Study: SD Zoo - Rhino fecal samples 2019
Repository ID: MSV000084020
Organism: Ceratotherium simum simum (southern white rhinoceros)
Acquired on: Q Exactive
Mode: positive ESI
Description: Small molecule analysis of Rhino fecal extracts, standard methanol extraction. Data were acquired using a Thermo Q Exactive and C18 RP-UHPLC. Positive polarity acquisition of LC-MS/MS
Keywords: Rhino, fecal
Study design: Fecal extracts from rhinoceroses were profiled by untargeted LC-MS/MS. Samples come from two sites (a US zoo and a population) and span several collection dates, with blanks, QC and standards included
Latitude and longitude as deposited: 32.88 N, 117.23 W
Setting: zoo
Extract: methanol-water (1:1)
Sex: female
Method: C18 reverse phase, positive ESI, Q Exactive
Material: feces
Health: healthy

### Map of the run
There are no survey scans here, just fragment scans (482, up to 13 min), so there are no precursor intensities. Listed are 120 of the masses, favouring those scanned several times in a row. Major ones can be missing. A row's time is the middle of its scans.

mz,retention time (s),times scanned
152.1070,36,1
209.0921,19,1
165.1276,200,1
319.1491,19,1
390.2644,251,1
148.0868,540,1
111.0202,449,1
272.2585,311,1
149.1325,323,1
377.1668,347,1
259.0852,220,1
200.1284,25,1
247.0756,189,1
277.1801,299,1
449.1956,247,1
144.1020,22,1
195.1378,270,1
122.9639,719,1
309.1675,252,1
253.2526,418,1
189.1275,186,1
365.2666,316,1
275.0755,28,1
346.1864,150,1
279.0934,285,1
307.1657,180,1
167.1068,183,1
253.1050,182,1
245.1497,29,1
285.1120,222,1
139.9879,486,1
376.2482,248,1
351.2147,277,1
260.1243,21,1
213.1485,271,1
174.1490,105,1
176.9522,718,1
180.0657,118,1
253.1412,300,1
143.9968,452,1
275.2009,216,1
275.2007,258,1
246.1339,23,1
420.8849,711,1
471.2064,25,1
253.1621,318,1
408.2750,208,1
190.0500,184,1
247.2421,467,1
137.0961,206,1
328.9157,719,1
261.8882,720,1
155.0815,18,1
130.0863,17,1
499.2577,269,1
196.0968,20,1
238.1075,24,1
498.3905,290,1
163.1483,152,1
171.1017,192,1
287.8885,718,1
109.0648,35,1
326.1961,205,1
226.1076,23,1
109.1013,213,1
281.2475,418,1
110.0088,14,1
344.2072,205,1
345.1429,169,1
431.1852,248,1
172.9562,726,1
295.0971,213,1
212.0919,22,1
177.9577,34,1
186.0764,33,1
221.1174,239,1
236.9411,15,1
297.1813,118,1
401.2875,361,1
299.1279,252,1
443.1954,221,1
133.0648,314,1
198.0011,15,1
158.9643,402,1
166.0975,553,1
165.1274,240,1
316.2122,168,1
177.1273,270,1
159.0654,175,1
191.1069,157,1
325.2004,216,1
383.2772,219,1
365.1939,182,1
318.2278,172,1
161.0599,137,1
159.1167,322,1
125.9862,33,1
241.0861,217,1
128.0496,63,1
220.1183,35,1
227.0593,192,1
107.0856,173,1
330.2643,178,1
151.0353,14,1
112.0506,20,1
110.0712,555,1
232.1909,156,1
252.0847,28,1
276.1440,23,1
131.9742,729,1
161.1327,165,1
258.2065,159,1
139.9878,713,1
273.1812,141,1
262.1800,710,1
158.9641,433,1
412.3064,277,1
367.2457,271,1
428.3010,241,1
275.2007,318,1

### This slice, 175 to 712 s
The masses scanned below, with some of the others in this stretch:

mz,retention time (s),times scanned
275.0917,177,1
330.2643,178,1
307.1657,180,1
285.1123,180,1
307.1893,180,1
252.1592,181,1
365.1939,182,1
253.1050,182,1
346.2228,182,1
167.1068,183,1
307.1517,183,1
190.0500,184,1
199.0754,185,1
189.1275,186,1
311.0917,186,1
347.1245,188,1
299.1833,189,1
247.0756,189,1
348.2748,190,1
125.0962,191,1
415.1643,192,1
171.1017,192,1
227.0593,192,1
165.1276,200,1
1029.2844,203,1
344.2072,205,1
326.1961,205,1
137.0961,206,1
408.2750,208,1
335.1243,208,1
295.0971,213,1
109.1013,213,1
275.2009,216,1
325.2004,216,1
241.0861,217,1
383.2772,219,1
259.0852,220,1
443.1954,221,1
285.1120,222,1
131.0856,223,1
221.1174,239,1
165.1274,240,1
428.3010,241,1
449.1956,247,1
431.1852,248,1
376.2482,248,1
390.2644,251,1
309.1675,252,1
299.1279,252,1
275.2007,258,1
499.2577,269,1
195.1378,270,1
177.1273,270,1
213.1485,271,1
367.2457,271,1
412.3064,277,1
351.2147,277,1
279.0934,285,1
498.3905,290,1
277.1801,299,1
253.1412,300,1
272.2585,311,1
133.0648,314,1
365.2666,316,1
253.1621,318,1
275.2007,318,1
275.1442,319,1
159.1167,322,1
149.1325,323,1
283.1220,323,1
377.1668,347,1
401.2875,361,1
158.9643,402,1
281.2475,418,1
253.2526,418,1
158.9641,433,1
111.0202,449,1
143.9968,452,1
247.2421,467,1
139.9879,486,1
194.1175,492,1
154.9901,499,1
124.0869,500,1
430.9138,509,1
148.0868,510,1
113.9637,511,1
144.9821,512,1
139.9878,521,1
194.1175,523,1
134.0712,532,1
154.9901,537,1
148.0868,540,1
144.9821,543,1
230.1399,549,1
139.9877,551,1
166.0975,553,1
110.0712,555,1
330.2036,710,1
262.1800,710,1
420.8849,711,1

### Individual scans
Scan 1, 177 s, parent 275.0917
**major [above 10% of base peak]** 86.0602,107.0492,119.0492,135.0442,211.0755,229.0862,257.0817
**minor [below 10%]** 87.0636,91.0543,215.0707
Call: C15H15O5+; most likely C15H14O5 as [M+H]+. No structure assigned.
Peaks: m/z 91.0543 C7H7+; m/z 107.0492 C7H7O+; m/z 119.0492 C8H7O+; m/z 135.0442 C8H7O2+; m/z 211.0755 C14H11O2+ (loss of CH2O2 + H2O); m/z 215.0707 C13H11O3+ (loss of C2H4O2); m/z 229.0862 C14H13O3+ (loss of CH2O2); m/z 257.0817 C15H13O4+ (loss of H2O)

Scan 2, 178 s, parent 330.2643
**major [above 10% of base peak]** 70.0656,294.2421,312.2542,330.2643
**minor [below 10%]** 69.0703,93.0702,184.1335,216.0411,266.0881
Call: C18H36NO4+; most likely C18H35NO4 as [M+H]+. No structure assigned.
Peaks: m/z 69.0703 C5H9+; m/z 70.0656 C4H8N+; m/z 93.0702 C7H9+; m/z 184.1335 C10H18NO2+; m/z 294.2421 C18H32NO2+ (loss of 2 H2O); m/z 312.2542 C18H34NO3+ (loss of H2O); m/z 330.2643 C18H36NO4+ precursor

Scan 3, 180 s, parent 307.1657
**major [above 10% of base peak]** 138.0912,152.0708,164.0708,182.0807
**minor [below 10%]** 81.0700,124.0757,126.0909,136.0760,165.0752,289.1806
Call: Ion formula C16H23N2O4+; adduct and structure open.
Peaks: m/z 81.0700 C6H9+; m/z 124.0757 C7H10NO+; m/z 126.0909 C7H12NO+; m/z 136.0760 C8H10NO+; m/z 138.0912 C8H12NO+; m/z 152.0708 C8H10NO2+; m/z 164.0708 C9H10NO2+; m/z 182.0807 C9H12NO3+

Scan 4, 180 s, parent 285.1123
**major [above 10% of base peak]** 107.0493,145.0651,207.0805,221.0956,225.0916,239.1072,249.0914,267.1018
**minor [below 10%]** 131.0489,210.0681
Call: C17H17O4+; most likely C17H16O4 as [M+H]+. No structure assigned.
Peaks: m/z 107.0493 C7H7O+; m/z 131.0489 C9H7O+; m/z 145.0651 C10H9O+; m/z 207.0805 C15H11O+ (loss of C2H6O3); m/z 221.0956 C16H13O+ (loss of CH2O2 + H2O); m/z 225.0916 C15H13O2+ (loss of C2H4O2); m/z 239.1072 C16H15O2+ (loss of CH2O2); m/z 249.0914 C17H13O2+ (loss of 2 H2O); m/z 267.1018 C17H15O3+ (loss of H2O)

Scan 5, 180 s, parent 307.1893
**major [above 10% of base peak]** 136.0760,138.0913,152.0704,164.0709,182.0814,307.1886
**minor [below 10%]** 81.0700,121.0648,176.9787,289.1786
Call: Low-mass fragments fit 121.0648 C8H9O+, 81.0700 C6H9+.

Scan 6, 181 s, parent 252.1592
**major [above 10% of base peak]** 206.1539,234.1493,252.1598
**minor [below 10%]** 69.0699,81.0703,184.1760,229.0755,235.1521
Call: C14H22NO3+; most likely C14H21NO3 as [M+H]+. No structure assigned.
Peaks: m/z 69.0699 C5H9+; m/z 81.0703 C6H9+; m/z 206.1539 C13H20NO+ (loss of CH2O2); m/z 234.1493 C14H20NO2+ (loss of H2O); m/z 252.1598 C14H22NO3+ precursor
Structure candidates for C14H21NO3 [M+H]+, most likely first: CC(C)CC(NCCc1ccc(O)cc1)C(=O)O, p=0.10; 8-(5-hydroxy-6-methyl-2-pyridinyl)octanoic acid, Cc1nc(CCCCCCCC(=O)O)ccc1O, p=0.06; 2-[(2-hydroxy-2-phenylethyl)amino]-4-methylpentanoic acid, CC(C)CC(NCC(O)c1ccccc1)C(=O)O, p=0.05; other, p=0.79

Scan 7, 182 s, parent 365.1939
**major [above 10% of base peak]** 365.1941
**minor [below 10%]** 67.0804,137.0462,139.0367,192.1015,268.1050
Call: Ion formula probably C18H30NaO6+. A better scan would help confirm this.

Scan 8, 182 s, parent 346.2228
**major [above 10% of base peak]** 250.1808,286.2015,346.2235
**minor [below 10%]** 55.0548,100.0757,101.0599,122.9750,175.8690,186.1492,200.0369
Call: C17H32NO6+; most likely C17H31NO6 as [M+H]+. No structure assigned.
Peaks: m/z 55.0548 C4H7+; m/z 100.0757 C5H10NO+; m/z 101.0599 C5H9O2+; m/z 186.1492 C10H20NO2+; m/z 250.1808 C15H24NO2+; m/z 286.2015 C15H28NO4+ (loss of C2H4O2); m/z 346.2235 C17H32NO6+ precursor

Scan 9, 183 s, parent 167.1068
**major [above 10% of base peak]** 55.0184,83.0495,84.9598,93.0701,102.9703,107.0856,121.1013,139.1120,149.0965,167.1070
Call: Ion formula C10H15O2+; adduct and structure open.
Peaks: m/z 55.0184 C3H3O+; m/z 83.0495 C5H7O+ (loss of C5H8O); m/z 93.0701 C7H9+ (loss of C3H6O2); m/z 107.0856 C8H11+ (loss of C2H4O2); m/z 121.1013 C9H13+ (loss of CH2O2); m/z 139.1120 C9H15O+ (loss of CO); m/z 149.0965 C10H13O+ (loss of H2O); m/z 167.1070 C10H15O2+ precursor

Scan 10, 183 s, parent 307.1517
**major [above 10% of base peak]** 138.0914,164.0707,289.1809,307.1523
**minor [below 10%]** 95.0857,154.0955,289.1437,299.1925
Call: Ion formula probably C15H24NaO5+. A better scan would help confirm this.

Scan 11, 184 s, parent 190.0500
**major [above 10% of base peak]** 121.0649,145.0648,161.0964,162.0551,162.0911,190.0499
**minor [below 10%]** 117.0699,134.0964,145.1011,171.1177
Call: Tentatively Kynurenic acid, O=C(O)c1cc(=O)c2ccccc2[nH]1 (C10H7NO3, [M+H]+).
Peaks: m/z 162.0551 C9H8NO2+ (loss of CO); m/z 190.0499 C10H8NO3+ precursor
Structure candidates for C10H7NO3 [M+H]+, most likely first: Kynurenic acid, O=C(O)c1cc(=O)c2ccccc2[nH]1, p=0.51; 8-hydroxy-2-quinolinecarboxylic acid, O=C(O)c1ccc2cccc(O)c2n1, p=0.07; other, p=0.42

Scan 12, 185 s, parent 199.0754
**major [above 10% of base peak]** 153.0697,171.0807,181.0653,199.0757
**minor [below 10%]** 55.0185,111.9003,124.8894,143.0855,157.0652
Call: C13H11O2+; most likely C13H10O2 as [M+H]+. No structure assigned.
Peaks: m/z 55.0185 C3H3O+; m/z 143.0855 C11H11+ (loss of C2O2); m/z 153.0697 C12H9+ (loss of CH2O2); m/z 157.0652 C11H9O+ (loss of C2H2O); m/z 171.0807 C12H11O+ (loss of CO); m/z 181.0653 C13H9O+ (loss of H2O); m/z 199.0757 C13H11O2+ precursor

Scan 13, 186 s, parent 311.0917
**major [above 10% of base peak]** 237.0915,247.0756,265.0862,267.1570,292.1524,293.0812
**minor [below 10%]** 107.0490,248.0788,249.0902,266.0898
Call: C18H15O5+; most likely C18H14O5 as [M+H]+. No structure assigned.
Peaks: m/z 107.0490 C7H7O+; m/z 237.0915 C16H13O2+ (loss of C2H2O3); m/z 247.0756 C17H11O2+ (loss of CH2O2 + H2O); m/z 265.0862 C17H13O3+ (loss of CH2O2); m/z 293.0812 C18H13O4+ (loss of H2O)

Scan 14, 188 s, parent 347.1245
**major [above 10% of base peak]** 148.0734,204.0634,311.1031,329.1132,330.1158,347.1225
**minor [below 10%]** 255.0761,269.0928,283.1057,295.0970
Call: Ion formula probably C17H19N2O6+.
Peaks: m/z 255.0761 C14H11N2O3+ (loss of C3H8O3); m/z 269.0928 C15H13N2O3+ (loss of C2H6O3); m/z 311.1031 C17H15N2O4+ (loss of 2 H2O); m/z 329.1132 C17H17N2O5+ (loss of H2O); m/z 347.1225 C17H19N2O6+ precursor

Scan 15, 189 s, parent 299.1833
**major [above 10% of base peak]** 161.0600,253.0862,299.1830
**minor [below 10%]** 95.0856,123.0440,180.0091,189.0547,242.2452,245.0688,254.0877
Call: Low-mass fragments fit 123.0440 C7H7O2+, 95.0856 C7H11+.

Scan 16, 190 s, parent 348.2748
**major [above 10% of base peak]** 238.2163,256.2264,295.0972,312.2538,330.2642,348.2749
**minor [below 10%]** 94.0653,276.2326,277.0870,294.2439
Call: C18H38NO5+; most likely C18H37NO5 as [M+H]+. No structure assigned.
Peaks: m/z 94.0653 C6H8N+; m/z 238.2163 C15H28NO+; m/z 256.2264 C15H30NO2+ (loss of C3H8O3); m/z 276.2326 C18H30NO+; m/z 294.2439 C18H32NO2+ (loss of 3 H2O); m/z 312.2538 C18H34NO3+ (loss of 2 H2O); m/z 330.2642 C18H36NO4+ (loss of H2O); m/z 348.2749 C18H38NO5+ precursor
Structure candidates for C18H37NO5 [M+H]+, most likely first: OCCCCCCCCCCCCC(O)C1NC(CO)C(O)C1O, p=0.18; Broussonetine M, OCCCC(O)CCCCCCCCCC1NC(CO)C(O)C1O, p=0.13; OCCCCC(O)CCCCCCCCC1NC(CO)C(O)C1O, p=0.08; other, p=0.61

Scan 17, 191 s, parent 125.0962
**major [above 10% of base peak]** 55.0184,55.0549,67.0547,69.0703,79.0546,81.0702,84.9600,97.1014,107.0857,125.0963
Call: C8H13O+; most likely C8H12O as [M+H]+. No structure assigned.
Peaks: m/z 55.0184 C3H3O+ (loss of C5H10); m/z 55.0549 C4H7+ (loss of C4H6O); m/z 67.0547 C5H7+ (loss of C3H6O); m/z 69.0703 C5H9+ (loss of C3H4O); m/z 79.0546 C6H7+ (loss of C2H6O); m/z 81.0702 C6H9+ (loss of C2H4O); m/z 97.1014 C7H13+ (loss of CO); m/z 107.0857 C8H11+ (loss of H2O); m/z 125.0963 C8H13O+ precursor

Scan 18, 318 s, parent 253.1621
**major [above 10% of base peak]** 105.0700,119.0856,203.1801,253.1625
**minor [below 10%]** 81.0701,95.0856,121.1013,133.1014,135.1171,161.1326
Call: Ion formula probably C15H25OS+.
Peaks: m/z 81.0701 C6H9+; m/z 95.0856 C7H11+; m/z 105.0700 C8H9+; m/z 119.0856 C9H11+; m/z 121.1013 C9H13+; m/z 133.1014 C10H13+; m/z 135.1171 C10H15+; m/z 161.1326 C12H17+ (loss of C3H8OS); m/z 203.1801 C15H23+ (loss of H2OS); m/z 253.1625 C15H25OS+ precursor

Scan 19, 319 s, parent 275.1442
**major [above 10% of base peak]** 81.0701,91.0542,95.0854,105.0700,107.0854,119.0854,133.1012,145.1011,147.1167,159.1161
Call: Low-mass fragments fit 107.0854 C8H11+, 105.0700 C8H9+, 95.0854 C7H11+, 91.0542 C7H7+, 81.0701 C6H9+. Often a marker: 91.0542 (benzyl or tropylium); isomers are possible.

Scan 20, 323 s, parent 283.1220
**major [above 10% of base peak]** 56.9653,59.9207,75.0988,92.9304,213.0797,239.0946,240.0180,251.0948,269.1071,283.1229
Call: Reads as metal adduct ion.

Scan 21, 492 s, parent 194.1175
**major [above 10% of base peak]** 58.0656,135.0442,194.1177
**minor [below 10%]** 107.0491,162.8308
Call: Tentatively (4-carboxyphenyl)methyl-trimethylazanium, C[N+](C)(C)Cc1ccc(C(=O)O)cc1 (C11H16NO2, [M]+).
Peaks: m/z 58.0656 C3H8N+; m/z 135.0442 C8H7O2+ (loss of C3H9N); m/z 194.1177 C11H16NO2+ precursor
Structure candidates for C11H16NO2 [M]+, most likely first: (4-carboxyphenyl)methyl-trimethylazanium, C[N+](C)(C)Cc1ccc(C(=O)O)cc1, p=0.58; (3-carboxyphenyl)methyl-trimethylazanium, C[N+](C)(C)Cc1cccc(C(=O)O)c1, p=0.06; other, p=0.36

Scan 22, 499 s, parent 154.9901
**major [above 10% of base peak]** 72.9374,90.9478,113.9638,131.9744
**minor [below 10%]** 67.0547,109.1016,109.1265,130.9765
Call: Reads as inorganic or metal-containing ion.

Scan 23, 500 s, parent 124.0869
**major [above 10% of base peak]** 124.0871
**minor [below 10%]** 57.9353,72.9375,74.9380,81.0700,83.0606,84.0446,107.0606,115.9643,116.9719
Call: Ion formula C6H10N3+; adduct and structure open.

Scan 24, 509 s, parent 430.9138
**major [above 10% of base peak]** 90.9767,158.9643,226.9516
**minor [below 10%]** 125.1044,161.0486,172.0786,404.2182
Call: Reads as salt cluster ion.

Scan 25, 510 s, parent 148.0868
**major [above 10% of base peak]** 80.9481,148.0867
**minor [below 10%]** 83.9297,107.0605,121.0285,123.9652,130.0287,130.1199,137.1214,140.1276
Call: Ion formula C8H10N3+; adduct and structure open. A better scan would help confirm this.

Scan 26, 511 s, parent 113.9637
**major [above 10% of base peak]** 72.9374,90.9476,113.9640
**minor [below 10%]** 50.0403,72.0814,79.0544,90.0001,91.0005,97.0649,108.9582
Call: Likely iron adduct ion: FeC2H4NO+.

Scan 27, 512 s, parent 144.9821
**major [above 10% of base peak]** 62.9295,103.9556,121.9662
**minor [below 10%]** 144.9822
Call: Reads as inorganic or metal-containing ion.

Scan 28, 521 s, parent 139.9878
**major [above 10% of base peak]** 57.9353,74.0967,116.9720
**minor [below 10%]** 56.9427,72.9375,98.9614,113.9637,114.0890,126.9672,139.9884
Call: Reads as inorganic or metal-containing ion. A better scan would help confirm this.

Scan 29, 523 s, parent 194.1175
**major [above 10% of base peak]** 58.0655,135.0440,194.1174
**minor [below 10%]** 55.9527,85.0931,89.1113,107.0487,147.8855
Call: Tentatively (4-carboxyphenyl)methyl-trimethylazanium, C[N+](C)(C)Cc1ccc(C(=O)O)cc1 (C11H16NO2, [M]+).
Peaks: m/z 58.0655 C3H8N+; m/z 107.0487 C7H7O+ (loss of C4H9NO); m/z 135.0440 C8H7O2+ (loss of C3H9N); m/z 194.1174 C11H16NO2+ precursor
Structure candidates for C11H16NO2 [M]+, most likely first: (4-carboxyphenyl)methyl-trimethylazanium, C[N+](C)(C)Cc1ccc(C(=O)O)cc1, p=0.58; (3-carboxyphenyl)methyl-trimethylazanium, C[N+](C)(C)Cc1cccc(C(=O)O)c1, p=0.06; other, p=0.36

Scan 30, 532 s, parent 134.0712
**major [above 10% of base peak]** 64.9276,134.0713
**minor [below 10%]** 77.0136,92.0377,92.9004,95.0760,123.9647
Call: Ion formula C7H8N3+; adduct and structure open. A better scan would help confirm this.

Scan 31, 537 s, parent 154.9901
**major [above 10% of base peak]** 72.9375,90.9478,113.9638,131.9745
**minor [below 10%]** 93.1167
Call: Reads as inorganic or metal-containing ion.

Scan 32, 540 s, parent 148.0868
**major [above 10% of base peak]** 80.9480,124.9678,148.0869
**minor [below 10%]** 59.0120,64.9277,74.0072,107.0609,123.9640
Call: Ion formula probably C8H10N3+.

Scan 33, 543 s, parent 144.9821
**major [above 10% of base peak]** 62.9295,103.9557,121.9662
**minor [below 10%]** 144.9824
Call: Reads as inorganic or metal-containing ion.

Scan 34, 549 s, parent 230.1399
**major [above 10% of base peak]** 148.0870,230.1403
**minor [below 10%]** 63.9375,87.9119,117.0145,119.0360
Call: Tentatively Cc1cc(C)nc(Nc2nc(C)cc(C)n2)n1 (C12H15N5, [M+H]+). A better scan would help confirm this.
Peaks: m/z 119.0360 C5H3N4+; m/z 148.0870 C8H10N3+ (loss of C4H6N2); m/z 230.1403 C12H16N5+ precursor
Structure candidates for C12H15N5 [M+H]+, most likely first: Cc1cc(C)nc(Nc2nc(C)cc(C)n2)n1, p=0.55; other, p=0.45

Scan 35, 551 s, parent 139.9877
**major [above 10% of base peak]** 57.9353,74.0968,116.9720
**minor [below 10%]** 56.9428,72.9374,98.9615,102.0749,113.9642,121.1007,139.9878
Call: Reads as inorganic or metal-containing ion. A better scan would help confirm this.

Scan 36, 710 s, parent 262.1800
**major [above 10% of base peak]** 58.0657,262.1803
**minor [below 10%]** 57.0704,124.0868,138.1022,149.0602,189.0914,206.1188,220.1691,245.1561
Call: Ion formula C16H24NO2+; adduct and structure open. A better scan would help confirm this.
Peaks: m/z 57.0704 C4H9+; m/z 58.0657 C3H8N+; m/z 149.0602 C9H9O2+; m/z 189.0914 C12H13O2+ (loss of C4H11N); m/z 220.1691 C14H22NO+ (loss of C2H2O); m/z 262.1803 C16H24NO2+ precursor

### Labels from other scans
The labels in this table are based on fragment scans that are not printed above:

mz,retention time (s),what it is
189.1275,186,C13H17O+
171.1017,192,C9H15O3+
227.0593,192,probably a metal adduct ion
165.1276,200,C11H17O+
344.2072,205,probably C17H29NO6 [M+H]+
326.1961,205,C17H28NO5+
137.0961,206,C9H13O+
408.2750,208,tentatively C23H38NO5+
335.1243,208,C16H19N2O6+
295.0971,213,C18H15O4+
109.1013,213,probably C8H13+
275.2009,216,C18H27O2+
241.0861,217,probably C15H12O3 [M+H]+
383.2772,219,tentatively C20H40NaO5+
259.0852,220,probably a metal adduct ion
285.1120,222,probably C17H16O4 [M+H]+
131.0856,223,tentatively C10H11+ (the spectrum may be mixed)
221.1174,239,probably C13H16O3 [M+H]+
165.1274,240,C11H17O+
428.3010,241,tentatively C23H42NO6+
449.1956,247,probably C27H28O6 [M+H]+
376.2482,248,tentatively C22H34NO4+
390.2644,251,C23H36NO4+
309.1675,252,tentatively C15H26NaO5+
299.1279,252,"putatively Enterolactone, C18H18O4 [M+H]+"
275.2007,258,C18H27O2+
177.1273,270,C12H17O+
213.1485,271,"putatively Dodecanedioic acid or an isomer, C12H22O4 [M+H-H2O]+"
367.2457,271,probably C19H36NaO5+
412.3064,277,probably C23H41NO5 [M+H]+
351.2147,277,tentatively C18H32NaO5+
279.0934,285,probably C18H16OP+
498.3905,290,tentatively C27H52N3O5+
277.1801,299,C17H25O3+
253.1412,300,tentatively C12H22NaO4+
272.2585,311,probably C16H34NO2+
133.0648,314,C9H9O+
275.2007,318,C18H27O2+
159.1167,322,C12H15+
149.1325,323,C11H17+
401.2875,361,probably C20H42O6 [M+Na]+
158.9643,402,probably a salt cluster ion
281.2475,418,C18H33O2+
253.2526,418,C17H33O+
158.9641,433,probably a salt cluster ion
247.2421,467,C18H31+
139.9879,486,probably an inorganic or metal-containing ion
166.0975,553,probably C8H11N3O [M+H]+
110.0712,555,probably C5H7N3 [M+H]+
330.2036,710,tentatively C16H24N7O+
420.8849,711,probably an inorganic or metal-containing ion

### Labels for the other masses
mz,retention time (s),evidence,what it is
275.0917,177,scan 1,probably C15H14O5 [M+H]+
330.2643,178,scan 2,probably C18H35NO4 [M+H]+
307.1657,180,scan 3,C16H23N2O4+
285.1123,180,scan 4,probably C17H16O4 [M+H]+
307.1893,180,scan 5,not assigned
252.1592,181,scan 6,probably C14H21NO3 [M+H]+
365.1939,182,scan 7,tentatively C18H30NaO6+
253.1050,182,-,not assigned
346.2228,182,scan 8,probably C17H31NO6 [M+H]+
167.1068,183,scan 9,C10H15O2+
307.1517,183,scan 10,tentatively C15H24NaO5+
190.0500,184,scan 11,"tentatively Kynurenic acid, C10H7NO3 [M+H]+"
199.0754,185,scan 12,probably C13H10O2 [M+H]+
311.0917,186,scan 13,probably C18H14O5 [M+H]+
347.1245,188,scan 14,tentatively C17H19N2O6+
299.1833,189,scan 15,not assigned
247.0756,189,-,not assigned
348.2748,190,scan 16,probably C18H37NO5 [M+H]+
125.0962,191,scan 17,probably C8H12O [M+H]+
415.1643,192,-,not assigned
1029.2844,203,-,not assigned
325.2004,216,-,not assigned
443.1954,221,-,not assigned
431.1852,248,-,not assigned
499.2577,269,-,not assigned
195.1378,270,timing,probably [M+H-2H2O]+ of the molecule that gives 213.1485 (putatively Dodecanedioic acid or an isomer)
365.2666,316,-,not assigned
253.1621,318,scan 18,tentatively C15H25OS+
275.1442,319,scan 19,not assigned
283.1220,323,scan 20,probably a metal adduct ion
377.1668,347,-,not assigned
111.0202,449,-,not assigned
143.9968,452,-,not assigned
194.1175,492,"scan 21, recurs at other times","tentatively (4-carboxyphenyl)methyl-trimethylazanium, C11H16NO2 [M]+, usually a lab contaminant (perhaps background, or a peak's tail)"
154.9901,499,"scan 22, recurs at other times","probably an inorganic or metal-containing ion (perhaps background, or a peak's tail)"
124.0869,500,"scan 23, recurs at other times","probably C6H10N3+ (perhaps background, or a peak's tail)"
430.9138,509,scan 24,probably a salt cluster ion
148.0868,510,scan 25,probably C8H10N3+
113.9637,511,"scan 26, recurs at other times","probably an iron adduct ion (perhaps background, or a peak's tail)"
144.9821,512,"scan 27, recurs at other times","probably an inorganic or metal-containing ion (perhaps background, or a peak's tail)"
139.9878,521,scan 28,probably an inorganic or metal-containing ion
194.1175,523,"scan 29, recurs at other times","tentatively (4-carboxyphenyl)methyl-trimethylazanium, C11H16NO2 [M]+, usually a lab contaminant (perhaps background, or a peak's tail)"
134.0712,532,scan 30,probably C7H8N3+
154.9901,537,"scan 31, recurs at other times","probably an inorganic or metal-containing ion (perhaps background, or a peak's tail)"
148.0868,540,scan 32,tentatively C8H10N3+
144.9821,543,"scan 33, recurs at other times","probably an inorganic or metal-containing ion (perhaps background, or a peak's tail)"
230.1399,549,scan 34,"tentatively Cc1cc(C)nc(Nc2nc(C)cc(C)n2)n1, C12H15N5 [M+H]+"
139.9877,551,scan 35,probably an inorganic or metal-containing ion
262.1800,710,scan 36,probably C16H24NO2+

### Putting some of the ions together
- At 271 s, 2 masses probably come from one molecule, putatively Dodecanedioic acid or an isomer (C12H22O4): 213.1485 [M+H-H2O]+ and 195.1378 [M+H-2H2O]+.